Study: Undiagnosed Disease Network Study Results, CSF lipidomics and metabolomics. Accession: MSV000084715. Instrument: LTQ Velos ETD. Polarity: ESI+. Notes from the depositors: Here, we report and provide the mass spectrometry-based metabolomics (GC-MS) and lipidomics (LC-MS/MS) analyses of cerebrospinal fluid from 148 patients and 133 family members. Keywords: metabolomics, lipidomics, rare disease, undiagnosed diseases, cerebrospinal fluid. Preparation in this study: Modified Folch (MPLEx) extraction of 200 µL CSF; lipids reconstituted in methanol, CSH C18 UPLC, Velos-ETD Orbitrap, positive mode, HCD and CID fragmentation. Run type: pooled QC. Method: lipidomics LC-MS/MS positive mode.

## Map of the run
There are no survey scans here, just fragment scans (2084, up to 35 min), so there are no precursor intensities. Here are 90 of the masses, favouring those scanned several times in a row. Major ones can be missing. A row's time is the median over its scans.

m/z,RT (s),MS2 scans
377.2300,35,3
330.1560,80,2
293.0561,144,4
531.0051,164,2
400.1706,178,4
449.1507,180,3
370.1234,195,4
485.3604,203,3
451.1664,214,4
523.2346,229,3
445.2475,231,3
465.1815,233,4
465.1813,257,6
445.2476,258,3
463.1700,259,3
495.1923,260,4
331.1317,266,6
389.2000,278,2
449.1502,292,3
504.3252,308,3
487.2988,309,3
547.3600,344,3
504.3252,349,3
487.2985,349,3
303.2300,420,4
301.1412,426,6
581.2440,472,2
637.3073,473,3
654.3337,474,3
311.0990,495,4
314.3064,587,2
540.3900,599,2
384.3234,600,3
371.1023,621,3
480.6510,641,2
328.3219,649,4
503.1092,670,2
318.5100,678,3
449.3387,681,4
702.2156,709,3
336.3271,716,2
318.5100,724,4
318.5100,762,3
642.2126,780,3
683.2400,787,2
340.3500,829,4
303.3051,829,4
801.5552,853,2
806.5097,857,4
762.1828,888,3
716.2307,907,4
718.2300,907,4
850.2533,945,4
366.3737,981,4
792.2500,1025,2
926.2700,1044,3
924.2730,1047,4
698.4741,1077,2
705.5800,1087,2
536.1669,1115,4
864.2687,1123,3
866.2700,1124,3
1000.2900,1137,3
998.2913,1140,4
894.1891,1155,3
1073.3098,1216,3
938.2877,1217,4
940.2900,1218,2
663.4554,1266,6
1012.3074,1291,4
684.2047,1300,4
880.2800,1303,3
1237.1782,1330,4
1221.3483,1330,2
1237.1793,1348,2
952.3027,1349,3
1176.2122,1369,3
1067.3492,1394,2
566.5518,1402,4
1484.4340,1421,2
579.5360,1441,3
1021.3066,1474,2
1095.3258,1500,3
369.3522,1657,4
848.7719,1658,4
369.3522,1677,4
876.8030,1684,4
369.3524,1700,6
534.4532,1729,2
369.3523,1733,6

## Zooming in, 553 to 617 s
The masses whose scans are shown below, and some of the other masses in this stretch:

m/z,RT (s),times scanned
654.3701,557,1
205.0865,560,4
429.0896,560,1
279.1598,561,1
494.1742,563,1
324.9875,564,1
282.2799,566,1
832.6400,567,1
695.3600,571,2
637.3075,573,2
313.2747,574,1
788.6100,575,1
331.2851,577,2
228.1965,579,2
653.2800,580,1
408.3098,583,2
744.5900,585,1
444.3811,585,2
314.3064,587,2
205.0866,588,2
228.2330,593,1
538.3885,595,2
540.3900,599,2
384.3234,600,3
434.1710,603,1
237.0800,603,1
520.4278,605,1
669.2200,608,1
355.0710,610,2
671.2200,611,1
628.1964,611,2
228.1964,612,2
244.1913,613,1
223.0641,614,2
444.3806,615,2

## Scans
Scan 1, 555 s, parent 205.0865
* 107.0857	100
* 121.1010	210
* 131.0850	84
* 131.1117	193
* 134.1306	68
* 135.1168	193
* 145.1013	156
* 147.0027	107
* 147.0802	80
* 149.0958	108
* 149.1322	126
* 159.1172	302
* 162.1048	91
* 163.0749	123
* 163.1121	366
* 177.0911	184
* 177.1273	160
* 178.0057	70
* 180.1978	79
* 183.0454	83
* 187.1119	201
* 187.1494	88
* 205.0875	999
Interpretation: Best ion formula, uncertain: C12H13O3+.

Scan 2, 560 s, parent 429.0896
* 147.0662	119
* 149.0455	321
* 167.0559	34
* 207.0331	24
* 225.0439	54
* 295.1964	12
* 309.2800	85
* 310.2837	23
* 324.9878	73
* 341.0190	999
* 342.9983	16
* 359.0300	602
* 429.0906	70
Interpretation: Likely siloxane background ion. (p = 0.95)

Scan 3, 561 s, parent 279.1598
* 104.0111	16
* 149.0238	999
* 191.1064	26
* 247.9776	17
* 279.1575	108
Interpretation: Likely formula C16H22O4 ([M+H]+, ion C16H23O4+). (p = 0.83). Likely class: Benzene and substituted derivatives.
Peak formulas, by exact mass:
  149.0238 C8H5O3+
  279.1575 C16H23O4+ precursor

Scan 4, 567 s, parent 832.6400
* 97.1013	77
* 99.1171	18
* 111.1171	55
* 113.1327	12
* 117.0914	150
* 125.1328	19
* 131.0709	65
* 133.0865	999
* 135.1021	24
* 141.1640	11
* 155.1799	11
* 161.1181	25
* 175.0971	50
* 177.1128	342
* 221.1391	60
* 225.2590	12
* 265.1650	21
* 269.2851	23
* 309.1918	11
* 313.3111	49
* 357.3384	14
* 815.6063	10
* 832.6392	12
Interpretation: Tentatively CCCCCCCCCCCCCCCCOCCOCCOCCOCCOCCOCCOCCOCCOCCOCCOCCOCCOCCO or a related isomer (C42H86O14, [M+NH4]+). (p = 0.56). Likely class: Organooxygen compounds.
Peak formulas, by exact mass:
  97.1013 C7H13+
  111.1171 C8H15+
  117.0914 C6H13O2+
  131.0709 C6H11O3+
  133.0865 C6H13O3+
  175.0971 C8H15O4+
  177.1128 C8H17O4+
  221.1391 C10H21O5+
  313.3111 C20H41O2+
  832.6392 C42H90NO14+ precursor

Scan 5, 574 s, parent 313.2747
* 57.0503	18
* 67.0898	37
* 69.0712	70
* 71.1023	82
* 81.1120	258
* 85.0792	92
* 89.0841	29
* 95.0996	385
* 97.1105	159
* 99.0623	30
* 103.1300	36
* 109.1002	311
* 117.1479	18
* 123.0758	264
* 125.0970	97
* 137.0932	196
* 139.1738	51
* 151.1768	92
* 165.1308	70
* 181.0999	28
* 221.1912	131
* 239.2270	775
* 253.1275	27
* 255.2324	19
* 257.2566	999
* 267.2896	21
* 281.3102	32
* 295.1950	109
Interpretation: Composition C19H37O3+; not identified further. This scan alone may not settle the call.

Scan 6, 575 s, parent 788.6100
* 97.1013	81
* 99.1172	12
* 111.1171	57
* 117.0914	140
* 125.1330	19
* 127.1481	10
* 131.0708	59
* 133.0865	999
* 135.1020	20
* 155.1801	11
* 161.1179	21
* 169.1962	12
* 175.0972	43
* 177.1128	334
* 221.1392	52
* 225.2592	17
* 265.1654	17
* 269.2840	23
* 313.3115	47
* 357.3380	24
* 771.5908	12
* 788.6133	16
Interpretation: Tentatively CCCCCCCCCCCCCCCCOCCOCCOCCOCCOCCOCCOCCOCCOCCOCCOCCOCCO or a related isomer (C40H82O13, [M+NH4]+). (p = 0.58).
Peak formulas, by exact mass:
  97.1013 C7H13+
  111.1171 C8H15+
  117.0914 C6H13O2+
  131.0708 C6H11O3+
  133.0865 C6H13O3+
  175.0972 C8H15O4+
  177.1128 C8H17O4+
  221.1392 C10H21O5+
  313.3115 C20H41O2+
  788.6133 C40H86NO13+ precursor

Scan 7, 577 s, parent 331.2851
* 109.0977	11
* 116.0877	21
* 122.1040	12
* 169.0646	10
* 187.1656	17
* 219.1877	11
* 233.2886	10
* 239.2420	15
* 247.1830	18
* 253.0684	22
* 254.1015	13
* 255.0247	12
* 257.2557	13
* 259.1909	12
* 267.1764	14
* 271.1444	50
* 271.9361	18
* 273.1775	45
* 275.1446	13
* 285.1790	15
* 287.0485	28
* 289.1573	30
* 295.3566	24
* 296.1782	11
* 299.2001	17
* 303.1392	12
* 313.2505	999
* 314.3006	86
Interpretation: Best ion formula, uncertain: C19H39O4+. This ion alone may not settle the call. Much of the strong signal is not assigned to this ion.

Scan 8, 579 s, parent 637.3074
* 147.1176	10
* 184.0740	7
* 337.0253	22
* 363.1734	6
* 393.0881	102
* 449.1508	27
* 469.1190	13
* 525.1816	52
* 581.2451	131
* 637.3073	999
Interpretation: Ranked ion formulas (unconfirmed): C29H49O15+, score 0.77. If right, neutral C29H48O15, [M+H]+. Assuming C29H49O15+: fragment formulas: 581.2451 C25H41O15+, 525.1816 C21H33O15+, 469.1190 C17H25O15+, 449.1508 C15H29O15+, 393.0881 C11H21O15+, 147.1176 C11H15+. Losses from the precursor: C4H8 to 581.2451.

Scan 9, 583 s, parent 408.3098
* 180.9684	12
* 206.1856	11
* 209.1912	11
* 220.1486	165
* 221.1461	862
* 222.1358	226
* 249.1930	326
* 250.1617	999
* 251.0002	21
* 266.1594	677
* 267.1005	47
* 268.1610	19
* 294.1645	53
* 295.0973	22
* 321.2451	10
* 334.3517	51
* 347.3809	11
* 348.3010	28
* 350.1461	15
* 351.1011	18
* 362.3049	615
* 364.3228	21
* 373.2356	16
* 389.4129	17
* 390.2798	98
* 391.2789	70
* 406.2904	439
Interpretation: Best ion formula, uncertain: C22H43NNaO4+. This ion alone may not settle the call. Much of the strong signal is not assigned to this ion.

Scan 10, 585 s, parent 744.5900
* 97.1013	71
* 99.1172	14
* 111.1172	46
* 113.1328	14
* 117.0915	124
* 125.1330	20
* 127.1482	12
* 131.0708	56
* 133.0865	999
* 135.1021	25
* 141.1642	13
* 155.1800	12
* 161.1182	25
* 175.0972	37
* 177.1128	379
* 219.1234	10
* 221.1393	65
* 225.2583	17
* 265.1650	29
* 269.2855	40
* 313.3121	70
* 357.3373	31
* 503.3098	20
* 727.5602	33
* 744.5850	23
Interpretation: Ranked ion formulas (unconfirmed): C42H83NO7P+, score 0.36. Low-mass fragments fit 133.0865 C6H13O3+, 131.0708 C6H11O3+, 117.0915 C6H13O2+, 97.1013 C7H13+. Possible markers: 133.0865 (polyethylene glycol unit).

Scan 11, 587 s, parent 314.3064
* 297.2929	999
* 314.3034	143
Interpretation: Composition C19H40NO2+; not identified further. This scan alone may not settle the call. Much of the strong signal is not assigned to this ion.

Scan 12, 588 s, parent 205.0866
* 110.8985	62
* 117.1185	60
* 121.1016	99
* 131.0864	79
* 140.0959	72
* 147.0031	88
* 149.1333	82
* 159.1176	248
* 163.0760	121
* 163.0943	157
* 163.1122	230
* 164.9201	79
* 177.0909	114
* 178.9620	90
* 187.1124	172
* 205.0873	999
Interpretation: Best ion formula, uncertain: C12H13O3+. This scan alone may not settle the call.

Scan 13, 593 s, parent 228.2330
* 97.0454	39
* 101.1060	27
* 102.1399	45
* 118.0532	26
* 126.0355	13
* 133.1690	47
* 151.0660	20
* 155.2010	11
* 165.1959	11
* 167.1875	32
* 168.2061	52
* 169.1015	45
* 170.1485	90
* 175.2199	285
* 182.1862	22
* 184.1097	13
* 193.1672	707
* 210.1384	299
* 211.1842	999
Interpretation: Best ion formula, uncertain: C14H30NO+. This scan alone may not settle the call. Much of the strong signal is not assigned to this ion.

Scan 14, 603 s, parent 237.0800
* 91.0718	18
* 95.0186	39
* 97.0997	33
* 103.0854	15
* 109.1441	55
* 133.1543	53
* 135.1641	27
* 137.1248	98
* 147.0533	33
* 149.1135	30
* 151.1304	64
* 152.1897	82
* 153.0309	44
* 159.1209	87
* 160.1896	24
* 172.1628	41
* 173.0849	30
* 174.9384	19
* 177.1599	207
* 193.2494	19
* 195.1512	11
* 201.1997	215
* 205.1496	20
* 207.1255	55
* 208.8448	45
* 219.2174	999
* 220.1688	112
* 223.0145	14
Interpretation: Best ion formula, uncertain: C12H14ClN2O+. This scan alone may not settle the call. Much of the strong signal is not assigned to this ion.

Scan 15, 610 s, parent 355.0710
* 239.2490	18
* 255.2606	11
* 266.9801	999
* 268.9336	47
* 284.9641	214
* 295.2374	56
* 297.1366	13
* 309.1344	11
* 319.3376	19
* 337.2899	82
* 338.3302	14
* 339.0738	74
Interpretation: Likely siloxane background ion. This scan alone may not settle the call. (p = 0.93)

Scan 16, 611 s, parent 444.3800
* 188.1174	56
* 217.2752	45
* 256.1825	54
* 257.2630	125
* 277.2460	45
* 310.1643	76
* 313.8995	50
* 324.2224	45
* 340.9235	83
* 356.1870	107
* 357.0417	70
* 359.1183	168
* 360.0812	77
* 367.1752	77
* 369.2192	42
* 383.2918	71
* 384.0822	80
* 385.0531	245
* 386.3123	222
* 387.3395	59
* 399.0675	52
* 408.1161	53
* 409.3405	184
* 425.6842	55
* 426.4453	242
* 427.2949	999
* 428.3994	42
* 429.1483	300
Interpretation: Likely siloxane background ion. This scan alone may not settle the call. (p = 0.93)

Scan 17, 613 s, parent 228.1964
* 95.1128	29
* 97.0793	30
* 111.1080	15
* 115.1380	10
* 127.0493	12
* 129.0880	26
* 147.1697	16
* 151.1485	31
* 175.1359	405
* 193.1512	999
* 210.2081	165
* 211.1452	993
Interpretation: Composition C13H26NO2+; not identified further. This scan alone may not settle the call. Much of the strong signal is not assigned to this ion.

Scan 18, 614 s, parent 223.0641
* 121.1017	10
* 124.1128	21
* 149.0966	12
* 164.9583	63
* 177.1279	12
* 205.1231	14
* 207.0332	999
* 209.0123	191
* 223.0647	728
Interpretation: Likely siloxane background ion. (p = 0.95)

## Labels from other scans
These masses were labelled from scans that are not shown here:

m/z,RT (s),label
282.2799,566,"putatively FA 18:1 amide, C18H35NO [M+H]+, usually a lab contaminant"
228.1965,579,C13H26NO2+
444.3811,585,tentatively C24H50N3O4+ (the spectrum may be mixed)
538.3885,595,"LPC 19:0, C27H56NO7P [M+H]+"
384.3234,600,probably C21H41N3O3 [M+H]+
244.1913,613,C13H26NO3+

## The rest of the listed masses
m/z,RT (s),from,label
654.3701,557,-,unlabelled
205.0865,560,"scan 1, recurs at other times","tentatively C12H13O3+ (perhaps background, or a peak's tail)"
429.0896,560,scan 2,probably a siloxane background ion
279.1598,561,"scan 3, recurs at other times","probably C16H22O4 [M+H]+ (perhaps background, or a peak's tail)"
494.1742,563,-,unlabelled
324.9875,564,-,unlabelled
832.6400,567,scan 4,"tentatively CCCCCCCCCCCCCCCCOCCOCCOCCOCCOCCOCCOCCOCCOCCOCCOCCOCCOCCO or an isomer, C42H86O14 [M+NH4]+, usually a lab contaminant"
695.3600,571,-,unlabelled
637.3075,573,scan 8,unlabelled
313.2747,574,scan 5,probably C19H37O3+
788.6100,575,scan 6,"tentatively CCCCCCCCCCCCCCCCOCCOCCOCCOCCOCCOCCOCCOCCOCCOCCOCCOCCO or an isomer, C40H82O13 [M+NH4]+, usually a lab contaminant"
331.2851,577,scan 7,tentatively C19H39O4+ (the spectrum may be mixed)
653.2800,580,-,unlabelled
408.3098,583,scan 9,tentatively C22H43NNaO4+ (the spectrum may be mixed)
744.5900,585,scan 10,unlabelled
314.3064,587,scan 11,probably C19H40NO2+ (the spectrum may be mixed)
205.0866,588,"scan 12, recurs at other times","tentatively C12H13O3+ (perhaps background, or a peak's tail)"
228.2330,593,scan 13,tentatively C14H30NO+ (the spectrum may be mixed)
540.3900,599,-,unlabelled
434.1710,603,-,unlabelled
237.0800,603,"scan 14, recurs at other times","tentatively C12H14ClN2O+ (the spectrum may be mixed) (perhaps background, or a peak's tail)"
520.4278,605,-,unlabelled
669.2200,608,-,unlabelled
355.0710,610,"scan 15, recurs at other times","probably a siloxane background ion (perhaps background, or a peak's tail)"
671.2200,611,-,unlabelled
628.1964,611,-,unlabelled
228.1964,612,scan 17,probably C13H26NO2+ (the spectrum may be mixed)
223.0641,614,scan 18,probably a siloxane background ion
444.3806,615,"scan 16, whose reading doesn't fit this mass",unlabelled